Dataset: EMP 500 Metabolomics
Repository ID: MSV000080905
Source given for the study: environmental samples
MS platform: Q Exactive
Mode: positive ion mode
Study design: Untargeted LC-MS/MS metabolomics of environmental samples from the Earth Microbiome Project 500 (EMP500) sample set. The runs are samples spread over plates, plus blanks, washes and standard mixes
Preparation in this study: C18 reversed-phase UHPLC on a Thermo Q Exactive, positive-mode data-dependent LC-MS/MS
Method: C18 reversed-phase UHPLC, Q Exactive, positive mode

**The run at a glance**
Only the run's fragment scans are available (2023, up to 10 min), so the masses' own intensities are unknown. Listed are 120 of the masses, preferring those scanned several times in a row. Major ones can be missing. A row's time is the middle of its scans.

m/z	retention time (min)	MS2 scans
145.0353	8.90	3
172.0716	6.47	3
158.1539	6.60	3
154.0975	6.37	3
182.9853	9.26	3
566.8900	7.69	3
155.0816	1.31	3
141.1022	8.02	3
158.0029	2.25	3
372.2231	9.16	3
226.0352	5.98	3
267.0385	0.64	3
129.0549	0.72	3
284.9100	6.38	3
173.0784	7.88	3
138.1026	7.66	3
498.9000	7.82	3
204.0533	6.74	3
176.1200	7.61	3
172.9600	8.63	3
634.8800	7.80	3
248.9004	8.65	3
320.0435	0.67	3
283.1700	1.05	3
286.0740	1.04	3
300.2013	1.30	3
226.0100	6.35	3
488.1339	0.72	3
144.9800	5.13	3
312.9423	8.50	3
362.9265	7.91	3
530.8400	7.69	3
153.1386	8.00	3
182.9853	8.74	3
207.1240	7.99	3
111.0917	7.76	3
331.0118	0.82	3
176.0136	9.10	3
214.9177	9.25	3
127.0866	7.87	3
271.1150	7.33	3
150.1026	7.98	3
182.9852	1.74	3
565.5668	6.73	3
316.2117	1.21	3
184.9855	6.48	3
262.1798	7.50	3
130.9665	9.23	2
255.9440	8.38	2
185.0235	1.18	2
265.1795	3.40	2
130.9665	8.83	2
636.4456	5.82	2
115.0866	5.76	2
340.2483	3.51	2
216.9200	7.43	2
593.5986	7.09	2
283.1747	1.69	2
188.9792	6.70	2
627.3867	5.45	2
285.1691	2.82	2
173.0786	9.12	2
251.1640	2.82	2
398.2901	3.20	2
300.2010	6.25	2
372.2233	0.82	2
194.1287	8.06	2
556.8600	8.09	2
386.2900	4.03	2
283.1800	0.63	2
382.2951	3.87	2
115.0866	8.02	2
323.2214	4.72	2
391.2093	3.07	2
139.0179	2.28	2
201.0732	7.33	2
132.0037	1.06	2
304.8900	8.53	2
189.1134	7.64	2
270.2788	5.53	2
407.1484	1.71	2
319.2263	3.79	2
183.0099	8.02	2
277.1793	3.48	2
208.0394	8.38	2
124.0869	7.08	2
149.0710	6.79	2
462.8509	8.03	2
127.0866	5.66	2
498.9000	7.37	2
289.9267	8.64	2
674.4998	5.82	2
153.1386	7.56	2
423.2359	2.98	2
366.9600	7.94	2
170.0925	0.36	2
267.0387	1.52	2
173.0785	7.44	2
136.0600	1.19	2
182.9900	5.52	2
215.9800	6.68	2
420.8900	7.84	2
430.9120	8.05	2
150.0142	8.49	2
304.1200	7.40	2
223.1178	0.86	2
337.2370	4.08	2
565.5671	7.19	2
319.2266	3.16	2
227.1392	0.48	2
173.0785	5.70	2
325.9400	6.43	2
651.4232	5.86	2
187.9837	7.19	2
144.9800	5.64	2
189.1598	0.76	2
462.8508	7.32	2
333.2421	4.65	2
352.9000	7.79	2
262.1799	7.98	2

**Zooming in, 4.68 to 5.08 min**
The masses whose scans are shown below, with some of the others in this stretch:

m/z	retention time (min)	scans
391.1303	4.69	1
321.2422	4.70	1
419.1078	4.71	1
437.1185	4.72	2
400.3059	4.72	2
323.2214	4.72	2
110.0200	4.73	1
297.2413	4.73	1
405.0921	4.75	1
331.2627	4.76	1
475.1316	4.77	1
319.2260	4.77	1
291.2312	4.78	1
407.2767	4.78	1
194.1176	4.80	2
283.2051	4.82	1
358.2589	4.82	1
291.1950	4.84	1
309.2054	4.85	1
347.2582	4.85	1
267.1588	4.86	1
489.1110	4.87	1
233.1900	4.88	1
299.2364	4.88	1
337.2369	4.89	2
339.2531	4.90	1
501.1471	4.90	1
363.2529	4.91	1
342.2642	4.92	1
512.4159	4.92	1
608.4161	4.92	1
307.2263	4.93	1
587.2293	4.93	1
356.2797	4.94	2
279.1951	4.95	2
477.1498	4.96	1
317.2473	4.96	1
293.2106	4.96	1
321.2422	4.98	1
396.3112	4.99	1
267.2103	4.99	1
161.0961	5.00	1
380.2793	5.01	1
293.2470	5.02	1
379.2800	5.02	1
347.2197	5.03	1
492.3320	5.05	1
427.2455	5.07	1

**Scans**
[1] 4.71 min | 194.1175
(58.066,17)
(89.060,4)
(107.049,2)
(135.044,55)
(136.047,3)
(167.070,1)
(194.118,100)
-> Likely formula C11H16NO2 ([M]+, ion C11H16NO2+). Estimated probability 0.88.
Candidates for C11H16NO2 [M]+, with the chance of each:
  0.57 (4-carboxyphenyl)methyl-trimethylazanium, C[N+](C)(C)Cc1ccc(C(=O)O)cc1
  0.06 (3-carboxyphenyl)methyl-trimethylazanium, C[N+](C)(C)Cc1cccc(C(=O)O)c1
  0.37 none of these
Peaks:
  m/z 194.118 C11H16NO2+ (precursor)
  m/z 135.044 C8H7O2+ (C3H9N lost)
  m/z 107.049 C7H7O+ (C4H9NO lost)
  m/z 58.066 C3H8N+ (C8H8O2 lost)

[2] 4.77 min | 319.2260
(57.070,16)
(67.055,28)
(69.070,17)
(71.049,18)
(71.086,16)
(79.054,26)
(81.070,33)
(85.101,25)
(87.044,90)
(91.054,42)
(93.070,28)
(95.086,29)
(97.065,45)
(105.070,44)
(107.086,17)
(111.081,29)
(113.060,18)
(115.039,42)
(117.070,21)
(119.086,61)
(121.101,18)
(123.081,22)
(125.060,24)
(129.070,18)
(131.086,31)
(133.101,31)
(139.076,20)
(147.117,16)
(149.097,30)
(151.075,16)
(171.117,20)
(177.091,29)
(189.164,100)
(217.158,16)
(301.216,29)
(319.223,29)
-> Ion formula C20H31O3+; adduct and structure open. Possibly formed in the source. Estimated probability 0.99.
Peaks:
  m/z 301.216 C20H29O2+ (H2O lost)
  m/z 217.158 C15H21O+ (C5H10O2 lost)
  m/z 189.164 C14H21+ (C6H10O3 lost)
  m/z 177.091 C11H13O2+ (C9H18O lost)
  m/z 171.117 C13H15+ (C7H16O3 lost)
  m/z 151.075 C9H11O2+ (C11H20O lost)
  m/z 149.097 C10H13O+ (C10H18O2 lost)
  m/z 147.117 C11H15+ (C9H16O3 lost)
  m/z 139.076 C8H11O2+ (C12H20O lost)
  m/z 133.101 C10H13+ (C10H18O3 lost)
  m/z 131.086 C10H11+ (C10H20O3 lost)
  m/z 129.070 C10H9+ (C10H22O3 lost)
  m/z 125.060 C7H9O2+ (C13H22O lost)
  m/z 123.081 C8H11O+ (C12H20O2 lost)
  m/z 121.101 C9H13+ (C11H18O3 lost)
  m/z 119.086 C9H11+
  m/z 117.070 C9H9+
  m/z 115.039 C5H7O3+
  m/z 113.060 C6H9O2+
  m/z 111.081 C7H11O+
  m/z 107.086 C8H11+
  m/z 105.070 C8H9+
  m/z 97.065 C6H9O+
  m/z 95.086 C7H11+
  m/z 93.070 C7H9+
  m/z 91.054 C7H7+
  m/z 87.044 C4H7O2+
  m/z 85.101 C6H13+
  m/z 81.070 C6H9+
  m/z 79.054 C6H7+
  m/z 71.086 C5H11+
  m/z 71.049 C4H7O+
  m/z 69.070 C5H9+
  m/z 67.055 C5H7+
  m/z 57.070 C4H9+

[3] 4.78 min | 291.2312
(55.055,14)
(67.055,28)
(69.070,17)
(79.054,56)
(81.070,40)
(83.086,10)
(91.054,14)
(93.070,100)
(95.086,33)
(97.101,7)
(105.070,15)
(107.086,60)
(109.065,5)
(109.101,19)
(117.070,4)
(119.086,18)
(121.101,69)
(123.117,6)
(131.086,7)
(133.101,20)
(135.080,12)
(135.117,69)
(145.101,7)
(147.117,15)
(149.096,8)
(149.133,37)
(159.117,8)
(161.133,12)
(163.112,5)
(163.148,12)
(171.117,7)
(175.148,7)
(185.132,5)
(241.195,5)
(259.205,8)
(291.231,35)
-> Ion formula C19H31O2+; adduct and structure open. Estimated probability 1.00. Class: Fatty Acyls.
Peaks:
  m/z 291.231 C19H31O2+ (precursor)
  m/z 259.205 C18H27O+ (CH4O lost)
  m/z 241.195 C18H25+
  m/z 175.148 C13H19+ (C6H12O2 lost)
  m/z 163.148 C12H19+ (C7H12O2 lost)
  m/z 163.112 C11H15O+ (C8H16O lost)
  m/z 161.133 C12H17+ (C7H14O2 lost)
  m/z 159.117 C12H15+ (C7H16O2 lost)
  m/z 149.133 C11H17+ (C8H14O2 lost)
  m/z 149.096 C10H13O+ (C9H18O lost)
  m/z 147.117 C11H15+ (C8H16O2 lost)
  m/z 145.101 C11H13+ (C8H18O2 lost)
  m/z 135.117 C10H15+ (C9H16O2 lost)
  m/z 135.080 C9H11O+ (C10H20O lost)
  m/z 133.101 C10H13+ (C9H18O2 lost)
  m/z 131.086 C10H11+ (C9H20O2 lost)
  m/z 123.117 C9H15+ (C10H16O2 lost)
  m/z 121.101 C9H13+ (C10H18O2 lost)
  m/z 119.086 C9H11+ (C10H20O2 lost)
  m/z 117.070 C9H9+ (C10H22O2 lost)
  m/z 109.101 C8H13+ (C11H18O2 lost)
  m/z 109.065 C7H9O+ (C12H22O lost)
  m/z 107.086 C8H11+ (C11H20O2 lost)
  m/z 105.070 C8H9+ (C11H22O2 lost)
  m/z 97.101 C7H13+ (C12H18O2 lost)
  m/z 95.086 C7H11+ (C12H20O2 lost)
  m/z 93.070 C7H9+ (C12H22O2 lost)
  m/z 91.054 C7H7+
  m/z 83.086 C6H11+
  m/z 81.070 C6H9+
  m/z 79.054 C6H7+
  m/z 69.070 C5H9+
  m/z 67.055 C5H7+
  m/z 55.055 C4H7+

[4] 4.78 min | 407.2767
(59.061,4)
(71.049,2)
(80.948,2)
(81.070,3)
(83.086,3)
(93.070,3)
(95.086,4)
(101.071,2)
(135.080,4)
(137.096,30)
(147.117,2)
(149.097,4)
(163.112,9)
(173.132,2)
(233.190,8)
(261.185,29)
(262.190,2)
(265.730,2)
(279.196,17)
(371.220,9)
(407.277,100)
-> By mass alone: 173.132 C13H17+, 149.097 C10H13O+, 147.117 C11H15+, 101.071 C4H9N2O+, 95.086 C7H11+, 93.070 C7H9+, 83.086 C6H11+, 81.070 C6H9+, 71.049 C4H7O+, 59.061 C2H7N2+. Candidate ion formulas, none certain: C24H39O5+ 0.12.

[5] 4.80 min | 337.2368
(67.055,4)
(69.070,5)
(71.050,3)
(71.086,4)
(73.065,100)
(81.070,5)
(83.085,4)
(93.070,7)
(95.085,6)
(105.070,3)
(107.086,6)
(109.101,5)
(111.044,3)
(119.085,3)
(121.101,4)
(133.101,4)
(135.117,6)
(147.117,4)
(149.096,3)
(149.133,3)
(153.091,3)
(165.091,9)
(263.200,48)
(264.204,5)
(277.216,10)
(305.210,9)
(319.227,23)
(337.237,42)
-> Ion formula C20H33O4+; adduct and structure open. A better scan would help confirm this. Estimated probability 0.91.
Peaks:
  m/z 337.237 C20H33O4+ (precursor)
  m/z 319.227 C20H31O3+ (H2O lost)
  m/z 305.210 C19H29O3+ (CH4O lost)
  m/z 277.216 C18H29O2+ (C2H4O2 lost)
  m/z 263.200 C17H27O2+ (C3H6O2 lost)
  m/z 165.091 C10H13O2+ (C10H20O2 lost)
  m/z 135.117 C10H15+
  m/z 133.101 C10H13+
  m/z 121.101 C9H13+
  m/z 109.101 C8H13+
  m/z 107.086 C8H11+
  m/z 95.085 C7H11+
  m/z 93.070 C7H9+
  m/z 81.070 C6H9+
  m/z 73.065 C4H9O+
  m/z 69.070 C5H9+
  m/z 67.055 C5H7+

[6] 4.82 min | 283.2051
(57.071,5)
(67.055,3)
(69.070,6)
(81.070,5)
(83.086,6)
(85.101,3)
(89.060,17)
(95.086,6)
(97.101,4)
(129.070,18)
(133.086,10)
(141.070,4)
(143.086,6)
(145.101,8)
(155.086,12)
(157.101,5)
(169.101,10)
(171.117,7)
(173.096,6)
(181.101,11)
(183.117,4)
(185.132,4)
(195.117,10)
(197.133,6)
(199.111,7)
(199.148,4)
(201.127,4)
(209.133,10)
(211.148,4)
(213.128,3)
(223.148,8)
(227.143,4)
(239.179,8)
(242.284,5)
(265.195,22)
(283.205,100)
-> Ion formula C20H27O+; adduct and structure open. Estimated probability 0.98.
Peaks:
  m/z 283.205 C20H27O+ (precursor)
  m/z 265.195 C20H25+ (H2O lost)
  m/z 239.179 C18H23+ (C2H4O lost)
  m/z 227.143 C16H19O+ (C4H8 lost)
  m/z 223.148 C17H19+ (C3H8O lost)
  m/z 213.128 C15H17O+ (C5H10 lost)
  m/z 211.148 C16H19+ (C4H8O lost)
  m/z 209.133 C16H17+ (C4H10O lost)
  m/z 201.127 C14H17O+ (C6H10 lost)
  m/z 199.148 C15H19+ (C5H8O lost)
  m/z 199.111 C14H15O+ (C6H12 lost)
  m/z 197.133 C15H17+ (C5H10O lost)
  m/z 195.117 C15H15+ (C5H12O lost)
  m/z 185.132 C14H17+ (C6H10O lost)
  m/z 183.117 C14H15+ (C6H12O lost)
  m/z 181.101 C14H13+ (C6H14O lost)
  m/z 173.096 C12H13O+ (C8H14 lost)
  m/z 171.117 C13H15+ (C7H12O lost)
  m/z 169.101 C13H13+ (C7H14O lost)
  m/z 157.101 C12H13+ (C8H14O lost)
  m/z 155.086 C12H11+ (C8H16O lost)
  m/z 145.101 C11H13+ (C9H14O lost)
  m/z 143.086 C11H11+ (C9H16O lost)
  m/z 141.070 C11H9+ (C9H18O lost)
  m/z 129.070 C10H9+ (C10H18O lost)
  m/z 97.101 C7H13+ (C13H14O lost)
  m/z 95.086 C7H11+ (C13H16O lost)
  m/z 85.101 C6H13+ (C14H14O lost)
  m/z 83.086 C6H11+
  m/z 81.070 C6H9+
  m/z 69.070 C5H9+
  m/z 67.055 C5H7+
  m/z 57.071 C4H9+

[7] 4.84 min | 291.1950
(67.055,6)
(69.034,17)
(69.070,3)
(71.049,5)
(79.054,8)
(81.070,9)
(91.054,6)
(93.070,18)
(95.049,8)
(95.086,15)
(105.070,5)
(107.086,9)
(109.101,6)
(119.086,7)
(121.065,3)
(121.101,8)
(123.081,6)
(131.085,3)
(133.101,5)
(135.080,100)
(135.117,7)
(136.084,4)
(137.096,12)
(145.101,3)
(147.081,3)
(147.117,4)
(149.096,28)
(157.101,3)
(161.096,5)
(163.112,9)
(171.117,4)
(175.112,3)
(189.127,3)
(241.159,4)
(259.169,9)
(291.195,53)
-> Ion formula C18H27O3+; adduct and structure open. Estimated probability 1.00.
Peaks:
  m/z 291.195 C18H27O3+ (precursor)
  m/z 259.169 C17H23O2+ (CH4O lost)
  m/z 171.117 C13H15+ (C5H12O3 lost)
  m/z 163.112 C11H15O+ (C7H12O2 lost)
  m/z 161.096 C11H13O+ (C7H14O2 lost)
  m/z 149.096 C10H13O+ (C8H14O2 lost)
  m/z 137.096 C9H13O+ (C9H14O2 lost)
  m/z 135.117 C10H15+ (C8H12O3 lost)
  m/z 135.080 C9H11O+ (C9H16O2 lost)
  m/z 133.101 C10H13+ (C8H14O3 lost)
  m/z 123.081 C8H11O+ (C10H16O2 lost)
  m/z 121.101 C9H13+ (C9H14O3 lost)
  m/z 119.086 C9H11+ (C9H16O3 lost)
  m/z 109.101 C8H13+ (C10H14O3 lost)
  m/z 107.086 C8H11+ (C10H16O3 lost)
  m/z 105.070 C8H9+ (C10H18O3 lost)
  m/z 95.086 C7H11+ (C11H16O3 lost)
  m/z 95.049 C6H7O+ (C12H20O2 lost)
  m/z 93.070 C7H9+ (C11H18O3 lost)
  m/z 91.054 C7H7+
  m/z 81.070 C6H9+
  m/z 79.054 C6H7+
  m/z 71.049 C4H7O+
  m/z 69.034 C4H5O+
  m/z 67.055 C5H7+

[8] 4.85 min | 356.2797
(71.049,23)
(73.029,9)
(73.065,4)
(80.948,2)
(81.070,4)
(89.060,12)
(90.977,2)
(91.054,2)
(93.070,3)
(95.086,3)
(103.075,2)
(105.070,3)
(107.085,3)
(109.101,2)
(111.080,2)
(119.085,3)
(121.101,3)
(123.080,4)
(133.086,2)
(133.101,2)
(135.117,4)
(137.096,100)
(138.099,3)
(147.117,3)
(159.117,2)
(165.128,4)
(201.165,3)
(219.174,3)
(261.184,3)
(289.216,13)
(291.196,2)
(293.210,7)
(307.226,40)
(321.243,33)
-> Likely formula C20H34O4 ([M+NH4]+, ion C20H38NO4+). Estimated probability 0.92.
Peaks:
  m/z 321.243 C20H33O3+ (H2O + NH3 lost)
  m/z 307.226 C19H31O3+
  m/z 293.210 C18H29O3+
  m/z 289.216 C19H29O2+
  m/z 165.128 C11H17O+ (C9H21NO3 lost)
  m/z 137.096 C9H13O+
  m/z 135.117 C10H15+
  m/z 123.080 C8H11O+
  m/z 81.070 C6H9+
  m/z 73.065 C4H9O+
  m/z 73.029 C3H5O2+
  m/z 71.049 C4H7O+

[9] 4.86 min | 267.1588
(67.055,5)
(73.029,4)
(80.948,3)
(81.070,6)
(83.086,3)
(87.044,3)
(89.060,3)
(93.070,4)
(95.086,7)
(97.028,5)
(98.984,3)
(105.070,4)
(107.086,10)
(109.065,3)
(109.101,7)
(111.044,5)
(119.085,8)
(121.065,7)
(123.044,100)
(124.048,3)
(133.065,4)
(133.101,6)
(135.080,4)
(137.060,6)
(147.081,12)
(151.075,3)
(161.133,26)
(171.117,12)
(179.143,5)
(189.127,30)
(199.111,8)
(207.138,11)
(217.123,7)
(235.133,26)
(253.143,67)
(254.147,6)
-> Likely formula C15H22O4 ([M+H]+, ion C15H23O4+). Estimated probability 0.87.
Peaks:
  m/z 253.143 C14H21O4+ (CH2 lost)
  m/z 235.133 C14H19O3+ (CH4O lost)
  m/z 217.123 C14H17O2+
  m/z 207.138 C13H19O2+ (C2H4O2 lost)
  m/z 199.111 C14H15O+
  m/z 189.127 C13H17O+ (C2H6O3 lost)
  m/z 179.143 C12H19O+ (C3H4O3 lost)
  m/z 171.117 C13H15+
  m/z 161.133 C12H17+ (C3H6O4 lost)
  m/z 147.081 C10H11O+ (C5H12O3 lost)
  m/z 137.060 C8H9O2+ (C7H14O2 lost)
  m/z 133.101 C10H13+ (C5H10O4 lost)
  m/z 123.044 C7H7O2+ (C8H16O2 lost)
  m/z 121.065 C8H9O+ (C7H14O3 lost)
  m/z 119.085 C9H11+ (C6H12O4 lost)
  m/z 111.044 C6H7O2+ (C9H16O2 lost)
  m/z 109.101 C8H13+ (C7H10O4 lost)
  m/z 107.086 C8H11+ (C7H12O4 lost)
  m/z 97.028 C5H5O2+ (C10H18O2 lost)
  m/z 95.086 C7H11+ (C8H12O4 lost)
  m/z 93.070 C7H9+ (C8H14O4 lost)
  m/z 81.070 C6H9+ (C9H14O4 lost)
  m/z 67.055 C5H7+

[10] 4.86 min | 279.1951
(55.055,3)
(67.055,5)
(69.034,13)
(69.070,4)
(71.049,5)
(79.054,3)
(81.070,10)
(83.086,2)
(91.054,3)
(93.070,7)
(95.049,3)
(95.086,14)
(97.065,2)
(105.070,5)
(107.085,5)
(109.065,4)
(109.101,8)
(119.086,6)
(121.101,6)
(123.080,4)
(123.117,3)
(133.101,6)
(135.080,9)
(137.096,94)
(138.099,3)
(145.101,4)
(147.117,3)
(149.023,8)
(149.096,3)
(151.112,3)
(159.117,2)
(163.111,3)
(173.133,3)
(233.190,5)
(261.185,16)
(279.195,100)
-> Ion formula C17H27O3+; adduct and structure open. Estimated probability 0.99.
Peaks:
  m/z 279.195 C17H27O3+ (precursor)
  m/z 261.185 C17H25O2+ (H2O lost)
  m/z 233.190 C16H25O+ (CH2O2 lost)
  m/z 145.101 C11H13+ (C6H14O3 lost)
  m/z 137.096 C9H13O+ (C8H14O2 lost)
  m/z 135.080 C9H11O+ (C8H16O2 lost)
  m/z 133.101 C10H13+ (C7H14O3 lost)
  m/z 123.080 C8H11O+ (C9H16O2 lost)
  m/z 121.101 C9H13+ (C8H14O3 lost)
  m/z 119.086 C9H11+ (C8H16O3 lost)
  m/z 109.101 C8H13+ (C9H14O3 lost)
  m/z 109.065 C7H9O+ (C10H18O2 lost)
  m/z 107.085 C8H11+ (C9H16O3 lost)
  m/z 105.070 C8H9+ (C9H18O3 lost)
  m/z 95.086 C7H11+ (C10H16O3 lost)
  m/z 93.070 C7H9+ (C10H18O3 lost)
  m/z 81.070 C6H9+ (C11H18O3 lost)
  m/z 71.049 C4H7O+
  m/z 69.070 C5H9+
  m/z 69.034 C4H5O+
  m/z 67.055 C5H7+

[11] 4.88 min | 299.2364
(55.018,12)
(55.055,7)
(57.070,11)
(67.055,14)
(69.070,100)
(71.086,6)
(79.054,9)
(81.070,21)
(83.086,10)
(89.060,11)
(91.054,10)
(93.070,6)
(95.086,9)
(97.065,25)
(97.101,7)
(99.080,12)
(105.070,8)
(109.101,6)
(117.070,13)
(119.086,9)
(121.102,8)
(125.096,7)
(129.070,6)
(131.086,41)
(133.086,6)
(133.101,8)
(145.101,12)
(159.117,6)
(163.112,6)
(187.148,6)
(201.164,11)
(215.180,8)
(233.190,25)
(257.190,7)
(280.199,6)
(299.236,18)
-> Ion formula C21H31O+; adduct and structure open. Estimated probability 0.98.
Peaks:
  m/z 299.236 C21H31O+ (precursor)
  m/z 257.190 C18H25O+ (C3H6 lost)
  m/z 233.190 C16H25O+ (C5H6 lost)
  m/z 215.180 C16H23+ (C5H8O lost)
  m/z 201.164 C15H21+ (C6H10O lost)
  m/z 187.148 C14H19+ (C7H12O lost)
  m/z 163.112 C11H15O+ (C10H16 lost)
  m/z 159.117 C12H15+ (C9H16O lost)
  m/z 145.101 C11H13+ (C10H18O lost)
  m/z 133.101 C10H13+ (C11H18O lost)
  m/z 131.086 C10H11+ (C11H20O lost)
  m/z 129.070 C10H9+ (C11H22O lost)
  m/z 125.096 C8H13O+ (C13H18 lost)
  m/z 121.102 C9H13+ (C12H18O lost)
  m/z 119.086 C9H11+ (C12H20O lost)
  m/z 117.070 C9H9+ (C12H22O lost)
  m/z 109.101 C8H13+ (C13H18O lost)
  m/z 105.070 C8H9+ (C13H22O lost)
  m/z 99.080 C6H11O+
  m/z 97.101 C7H13+
  m/z 97.065 C6H9O+
  m/z 95.086 C7H11+
  m/z 93.070 C7H9+
  m/z 91.054 C7H7+
  m/z 83.086 C6H11+
  m/z 81.070 C6H9+
  m/z 79.054 C6H7+
  m/z 71.086 C5H11+
  m/z 69.070 C5H9+
  m/z 67.055 C5H7+
  m/z 57.070 C4H9+
  m/z 55.055 C4H7+
  m/z 55.018 C3H3O+

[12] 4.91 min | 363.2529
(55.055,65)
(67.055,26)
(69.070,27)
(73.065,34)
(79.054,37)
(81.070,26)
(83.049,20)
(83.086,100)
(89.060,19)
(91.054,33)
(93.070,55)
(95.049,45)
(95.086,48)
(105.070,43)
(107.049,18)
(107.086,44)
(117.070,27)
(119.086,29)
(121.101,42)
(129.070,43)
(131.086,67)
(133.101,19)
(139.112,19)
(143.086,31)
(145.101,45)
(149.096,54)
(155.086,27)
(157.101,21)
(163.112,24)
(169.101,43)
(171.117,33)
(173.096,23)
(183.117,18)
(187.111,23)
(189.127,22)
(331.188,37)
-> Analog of Canrenoic acid (CC12CCC(=O)C=C1C=CC1C2CCC2(C)C1CCC2(O)CCC(=O)O); mass difference +4.0313, +H4. (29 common, 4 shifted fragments) So [M+H]+ of C22H34O4. Treat the relationship as a lead only.
Peaks:
  m/z 187.111 C13H15O+ (C9H20O3 lost)
  m/z 183.117 C14H15+
  m/z 173.096 C12H13O+ (C10H22O3 lost)
  m/z 171.117 C13H15+ (C9H20O4 lost)
  m/z 169.101 C13H13+
  m/z 163.112 C11H15O+
  m/z 157.101 C12H13+
  m/z 155.086 C12H11+
  m/z 149.096 C10H13O+
  m/z 145.101 C11H13+
  m/z 143.086 C11H11+
  m/z 139.112 C9H15O+
  m/z 133.101 C10H13+
  m/z 131.086 C10H11+
  m/z 129.070 C10H9+
  m/z 121.101 C9H13+
  m/z 119.086 C9H11+
  m/z 117.070 C9H9+
  m/z 107.086 C8H11+
  m/z 107.049 C7H7O+
  m/z 105.070 C8H9+
  m/z 95.086 C7H11+
  m/z 95.049 C6H7O+
  m/z 93.070 C7H9+
  m/z 91.054 C7H7+
  m/z 83.086 C6H11+
  m/z 83.049 C5H7O+
  m/z 81.070 C6H9+
  m/z 79.054 C6H7+
  m/z 67.055 C5H7+
  m/z 55.055 C4H7+

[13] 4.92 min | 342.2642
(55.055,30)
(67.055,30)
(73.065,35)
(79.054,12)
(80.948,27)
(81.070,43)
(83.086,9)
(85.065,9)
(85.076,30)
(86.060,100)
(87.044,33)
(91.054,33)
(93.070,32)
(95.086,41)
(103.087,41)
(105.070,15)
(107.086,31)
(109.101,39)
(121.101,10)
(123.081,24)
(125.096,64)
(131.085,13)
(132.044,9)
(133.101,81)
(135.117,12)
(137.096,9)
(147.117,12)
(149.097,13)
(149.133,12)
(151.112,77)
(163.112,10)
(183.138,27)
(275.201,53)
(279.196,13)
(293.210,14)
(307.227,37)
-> Ion formula C19H36NO4+; adduct and structure open. Estimated probability 1.00.
Peaks:
  m/z 307.227 C19H31O3+ (H2O + NH3 lost)
  m/z 293.210 C18H29O3+
  m/z 279.196 C17H27O3+
  m/z 275.201 C18H27O2+
  m/z 183.138 C11H19O2+ (C8H17NO2 lost)
  m/z 163.112 C11H15O+
  m/z 151.112 C10H15O+ (C9H21NO3 lost)
  m/z 149.133 C11H17+ (C8H19NO4 lost)
  m/z 149.097 C10H13O+
  m/z 147.117 C11H15+
  m/z 137.096 C9H13O+
  m/z 135.117 C10H15+
  m/z 133.101 C10H13+
  m/z 131.085 C10H11+
  m/z 125.096 C8H13O+
  m/z 123.081 C8H11O+
  m/z 121.101 C9H13+
  m/z 109.101 C8H13+
  m/z 107.086 C8H11+
  m/z 105.070 C8H9+
  m/z 95.086 C7H11+
  m/z 93.070 C7H9+
  m/z 91.054 C7H7+
  m/z 87.044 C4H7O2+
  m/z 85.065 C5H9O+
  m/z 83.086 C6H11+
  m/z 81.070 C6H9+
  m/z 79.054 C6H7+
  m/z 73.065 C4H9O+
  m/z 67.055 C5H7+
  m/z 55.055 C4H7+

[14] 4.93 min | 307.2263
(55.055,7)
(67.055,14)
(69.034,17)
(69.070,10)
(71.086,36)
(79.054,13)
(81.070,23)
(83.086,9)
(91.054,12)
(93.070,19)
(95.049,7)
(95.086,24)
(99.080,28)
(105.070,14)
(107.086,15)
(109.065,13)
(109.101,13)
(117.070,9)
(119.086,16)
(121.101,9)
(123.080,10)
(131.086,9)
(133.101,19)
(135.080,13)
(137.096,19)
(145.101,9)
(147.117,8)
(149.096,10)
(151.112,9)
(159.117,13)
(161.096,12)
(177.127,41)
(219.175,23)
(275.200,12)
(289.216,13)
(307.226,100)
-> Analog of FA 18:3;O; mass difference +12.0000, +C. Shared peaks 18, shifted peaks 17. That gives C19H30O3 ([M+H]+). The link is tentative.
Peaks:
  m/z 307.226 C19H31O3+ (precursor)
  m/z 289.216 C19H29O2+ (H2O lost)
  m/z 177.127 C12H17O+ (C7H14O2 lost)
  m/z 159.117 C12H15+ (C7H16O3 lost)
  m/z 151.112 C10H15O+ (C9H16O2 lost)
  m/z 149.096 C10H13O+ (C9H18O2 lost)
  m/z 147.117 C11H15+ (C8H16O3 lost)
  m/z 145.101 C11H13+ (C8H18O3 lost)
  m/z 137.096 C9H13O+ (C10H18O2 lost)
  m/z 135.080 C9H11O+ (C10H20O2 lost)
  m/z 133.101 C10H13+ (C9H18O3 lost)
  m/z 131.086 C10H11+ (C9H20O3 lost)
  m/z 123.080 C8H11O+ (C11H20O2 lost)
  m/z 121.101 C9H13+ (C10H18O3 lost)
  m/z 119.086 C9H11+ (C10H20O3 lost)
  m/z 117.070 C9H9+ (C10H22O3 lost)
  m/z 109.101 C8H13+ (C11H18O3 lost)
  m/z 109.065 C7H9O+ (C12H22O2 lost)
  m/z 107.086 C8H11+
  m/z 105.070 C8H9+
  m/z 99.080 C6H11O+
  m/z 95.086 C7H11+
  m/z 95.049 C6H7O+
  m/z 93.070 C7H9+
  m/z 91.054 C7H7+
  m/z 83.086 C6H11+
  m/z 81.070 C6H9+
  m/z 79.054 C6H7+
  m/z 71.086 C5H11+
  m/z 69.070 C5H9+
  m/z 69.034 C4H5O+
  m/z 67.055 C5H7+
  m/z 55.055 C4H7+

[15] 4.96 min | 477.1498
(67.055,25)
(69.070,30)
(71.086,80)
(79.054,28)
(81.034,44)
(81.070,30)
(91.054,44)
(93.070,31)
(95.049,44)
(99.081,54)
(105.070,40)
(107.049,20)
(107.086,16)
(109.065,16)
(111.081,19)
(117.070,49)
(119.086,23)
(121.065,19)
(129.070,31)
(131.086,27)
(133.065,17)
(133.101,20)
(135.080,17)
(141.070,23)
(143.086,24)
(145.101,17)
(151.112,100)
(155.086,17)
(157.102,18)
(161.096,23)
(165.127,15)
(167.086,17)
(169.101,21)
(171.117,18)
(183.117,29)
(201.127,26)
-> By mass alone: 171.117 C13H15+, 169.101 C13H13+, 157.102 C12H13+, 155.086 C12H11+, 145.101 C11H13+, 143.086 C11H11+, 141.070 C11H9+, 133.101 C10H13+, 131.086 C10H11+, 129.070 C10H9+, 119.086 C9H11+, 117.070 C9H9+, 107.086 C8H11+, 105.070 C8H9+, 93.070 C7H9+, 91.054 C7H7+, 81.070 C6H9+, 79.054 C6H7+, 71.086 C5H11+, 69.070 C5H9+, 67.055 C5H7+. Candidate ion formulas, none certain: C22H25N2O10+ 0.10. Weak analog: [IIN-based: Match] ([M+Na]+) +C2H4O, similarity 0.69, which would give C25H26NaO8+.

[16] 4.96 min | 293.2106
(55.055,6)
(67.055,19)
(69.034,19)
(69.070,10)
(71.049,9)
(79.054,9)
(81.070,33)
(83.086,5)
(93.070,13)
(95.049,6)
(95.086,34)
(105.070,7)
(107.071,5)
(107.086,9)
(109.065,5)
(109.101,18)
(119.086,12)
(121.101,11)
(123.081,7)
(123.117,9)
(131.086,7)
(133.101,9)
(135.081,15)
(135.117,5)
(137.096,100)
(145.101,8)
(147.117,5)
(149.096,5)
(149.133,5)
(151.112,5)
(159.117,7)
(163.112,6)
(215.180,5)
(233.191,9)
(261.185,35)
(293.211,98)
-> Ion formula C18H29O3+; adduct and structure open. Estimated probability 1.00.
Peaks:
  m/z 293.211 C18H29O3+ (precursor)
  m/z 261.185 C17H25O2+ (CH4O lost)
  m/z 233.191 C16H25O+ (C2H4O2 lost)
  m/z 215.180 C16H23+ (C2H6O3 lost)
  m/z 163.112 C11H15O+ (C7H14O2 lost)
  m/z 159.117 C12H15+ (C6H14O3 lost)
  m/z 151.112 C10H15O+ (C8H14O2 lost)
  m/z 149.133 C11H17+ (C7H12O3 lost)
  m/z 149.096 C10H13O+ (C8H16O2 lost)
  m/z 147.117 C11H15+ (C7H14O3 lost)
  m/z 145.101 C11H13+ (C7H16O3 lost)
  m/z 137.096 C9H13O+ (C9H16O2 lost)
  m/z 135.117 C10H15+ (C8H14O3 lost)
  m/z 135.081 C9H11O+ (C9H18O2 lost)
  m/z 133.101 C10H13+ (C8H16O3 lost)
  m/z 131.086 C10H11+ (C8H18O3 lost)
  m/z 123.117 C9H15+ (C9H14O3 lost)
  m/z 123.081 C8H11O+ (C10H18O2 lost)
  m/z 121.101 C9H13+ (C9H16O3 lost)
  m/z 119.086 C9H11+ (C9H18O3 lost)
  m/z 109.101 C8H13+ (C10H16O3 lost)
  m/z 109.065 C7H9O+ (C11H20O2 lost)
  m/z 107.086 C8H11+ (C10H18O3 lost)
  m/z 107.071 C4H11O3+ (C14H18 lost)
  m/z 105.070 C8H9+ (C10H20O3 lost)
  m/z 95.086 C7H11+ (C11H18O3 lost)
  m/z 95.049 C6H7O+ (C12H22O2 lost)
  m/z 93.070 C7H9+
  m/z 83.086 C6H11+
  m/z 81.070 C6H9+
  m/z 79.054 C6H7+
  m/z 71.049 C4H7O+
  m/z 69.070 C5H9+
  m/z 69.034 C4H5O+
  m/z 67.055 C5H7+
  m/z 55.055 C4H7+

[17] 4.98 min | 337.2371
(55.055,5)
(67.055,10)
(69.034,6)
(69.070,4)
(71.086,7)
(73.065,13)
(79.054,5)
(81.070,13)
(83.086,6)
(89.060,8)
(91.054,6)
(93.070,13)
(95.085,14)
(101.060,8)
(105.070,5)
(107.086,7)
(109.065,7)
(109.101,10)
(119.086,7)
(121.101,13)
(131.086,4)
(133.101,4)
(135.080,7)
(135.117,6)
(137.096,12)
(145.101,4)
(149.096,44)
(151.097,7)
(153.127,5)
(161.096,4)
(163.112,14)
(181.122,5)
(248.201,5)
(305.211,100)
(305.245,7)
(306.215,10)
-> Likely formula C20H32O4 ([M+H]+, ion C20H33O4+). Estimated probability 0.92.
Peaks:
  m/z 305.211 C19H29O3+ (CH4O lost)
  m/z 181.122 C11H17O2+ (C9H16O2 lost)
  m/z 163.112 C11H15O+ (C9H18O3 lost)
  m/z 161.096 C11H13O+ (C9H20O3 lost)
  m/z 153.127 C10H17O+ (C10H16O3 lost)
  m/z 151.097 C6H15O4+ (C14H18 lost)
  m/z 149.096 C10H13O+ (C10H20O3 lost)
  m/z 145.101 C11H13+ (C9H20O4 lost)
  m/z 137.096 C9H13O+
  m/z 135.117 C10H15+
  m/z 135.080 C9H11O+
  m/z 133.101 C10H13+
  m/z 131.086 C10H11+
  m/z 121.101 C9H13+
  m/z 119.086 C9H11+
  m/z 109.101 C8H13+
  m/z 109.065 C7H9O+
  m/z 107.086 C8H11+
  m/z 105.070 C8H9+
  m/z 101.060 C5H9O2+
  m/z 95.085 C7H11+
  m/z 93.070 C7H9+
  m/z 91.054 C7H7+
  m/z 83.086 C6H11+
  m/z 81.070 C6H9+
  m/z 79.054 C6H7+
  m/z 73.065 C4H9O+
  m/z 71.086 C5H11+
  m/z 69.070 C5H9+
  m/z 69.034 C4H5O+
  m/z 67.055 C5H7+
  m/z 55.055 C4H7+

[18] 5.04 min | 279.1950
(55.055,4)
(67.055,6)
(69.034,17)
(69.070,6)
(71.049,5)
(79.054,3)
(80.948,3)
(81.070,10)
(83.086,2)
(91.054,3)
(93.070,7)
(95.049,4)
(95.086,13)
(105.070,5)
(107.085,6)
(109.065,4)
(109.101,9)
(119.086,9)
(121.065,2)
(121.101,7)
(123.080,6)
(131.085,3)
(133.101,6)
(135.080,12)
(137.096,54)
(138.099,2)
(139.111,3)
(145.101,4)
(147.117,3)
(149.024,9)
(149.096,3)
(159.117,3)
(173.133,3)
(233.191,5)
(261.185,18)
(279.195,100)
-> Ion formula C17H27O3+; adduct and structure open. Estimated probability 0.99.
Peaks:
  m/z 279.195 C17H27O3+ (precursor)
  m/z 261.185 C17H25O2+ (H2O lost)
  m/z 233.191 C16H25O+ (CH2O2 lost)
  m/z 173.133 C13H17+ (C4H10O3 lost)
  m/z 159.117 C12H15+ (C5H12O3 lost)
  m/z 149.096 C10H13O+ (C7H14O2 lost)
  m/z 147.117 C11H15+ (C6H12O3 lost)
  m/z 145.101 C11H13+ (C6H14O3 lost)
  m/z 139.111 C9H15O+ (C8H12O2 lost)
  m/z 137.096 C9H13O+ (C8H14O2 lost)
  m/z 135.080 C9H11O+ (C8H16O2 lost)
  m/z 133.101 C10H13+ (C7H14O3 lost)
  m/z 131.085 C10H11+ (C7H16O3 lost)
  m/z 123.080 C8H11O+ (C9H16O2 lost)
  m/z 121.101 C9H13+ (C8H14O3 lost)
  m/z 121.065 C8H9O+ (C9H18O2 lost)
  m/z 119.086 C9H11+ (C8H16O3 lost)
  m/z 109.101 C8H13+ (C9H14O3 lost)
  m/z 109.065 C7H9O+ (C10H18O2 lost)
  m/z 107.085 C8H11+ (C9H16O3 lost)
  m/z 105.070 C8H9+ (C9H18O3 lost)
  m/z 95.086 C7H11+ (C10H16O3 lost)
  m/z 95.049 C6H7O+ (C11H20O2 lost)
  m/z 93.070 C7H9+ (C10H18O3 lost)
  m/z 91.054 C7H7+ (C10H20O3 lost)
  m/z 83.086 C6H11+ (C11H16O3 lost)
  m/z 81.070 C6H9+ (C11H18O3 lost)
  m/z 79.054 C6H7+
  m/z 71.049 C4H7O+
  m/z 69.070 C5H9+
  m/z 69.034 C4H5O+
  m/z 67.055 C5H7+
  m/z 55.055 C4H7+

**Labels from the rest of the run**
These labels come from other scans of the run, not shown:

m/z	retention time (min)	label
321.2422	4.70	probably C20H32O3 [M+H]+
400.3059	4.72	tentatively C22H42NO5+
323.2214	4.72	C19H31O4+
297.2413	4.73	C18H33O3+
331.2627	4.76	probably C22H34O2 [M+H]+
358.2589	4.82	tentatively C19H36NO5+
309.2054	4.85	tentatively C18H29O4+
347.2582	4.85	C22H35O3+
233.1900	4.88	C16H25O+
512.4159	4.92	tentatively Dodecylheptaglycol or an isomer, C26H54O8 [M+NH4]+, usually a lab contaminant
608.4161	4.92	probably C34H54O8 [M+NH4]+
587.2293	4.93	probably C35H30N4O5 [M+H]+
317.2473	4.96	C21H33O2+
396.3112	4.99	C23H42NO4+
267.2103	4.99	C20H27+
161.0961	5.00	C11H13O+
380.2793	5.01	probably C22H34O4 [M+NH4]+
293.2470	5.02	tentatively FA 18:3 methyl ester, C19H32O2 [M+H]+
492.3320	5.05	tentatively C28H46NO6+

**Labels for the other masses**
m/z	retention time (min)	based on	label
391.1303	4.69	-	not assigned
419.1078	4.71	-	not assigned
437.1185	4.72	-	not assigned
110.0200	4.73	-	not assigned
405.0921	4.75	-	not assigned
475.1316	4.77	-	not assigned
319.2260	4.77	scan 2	C20H31O3+
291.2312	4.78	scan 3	C19H31O2+
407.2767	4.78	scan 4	not assigned
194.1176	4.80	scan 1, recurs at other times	probably C11H16NO2 [M]+ (perhaps background, or a peak's tail)
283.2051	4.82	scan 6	C20H27O+
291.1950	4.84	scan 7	C18H27O3+
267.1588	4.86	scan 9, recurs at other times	probably C15H22O4 [M+H]+ (perhaps background, or a peak's tail)
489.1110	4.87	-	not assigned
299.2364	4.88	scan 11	C21H31O+
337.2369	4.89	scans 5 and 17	probably C20H32O4 [M+H]+
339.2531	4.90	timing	probably [M+H]+ of the molecule that gives 356.2797 (C20H34O4)
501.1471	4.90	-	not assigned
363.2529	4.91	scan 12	probably C22H34O4 [M+H]+
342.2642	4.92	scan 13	C19H36NO4+
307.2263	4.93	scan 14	probably C19H30O3 [M+H]+
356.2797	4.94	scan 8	probably C20H34O4 [M+NH4]+
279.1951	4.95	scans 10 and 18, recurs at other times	C17H27O3+ (perhaps background, or a peak's tail)
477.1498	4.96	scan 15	not assigned
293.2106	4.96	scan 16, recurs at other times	C18H29O3+ (perhaps background, or a peak's tail)
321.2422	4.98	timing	probably [M+H-H2O]+ of the molecule that gives 356.2797 (C20H34O4)
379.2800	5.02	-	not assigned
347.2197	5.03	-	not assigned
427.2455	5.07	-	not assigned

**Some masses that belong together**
- At 4.94 min, 3 masses probably come from one molecule, C20H34O4: 356.2797 [M+NH4]+, 339.2531 [M+H]+ and 321.2422 [M+H-H2O]+.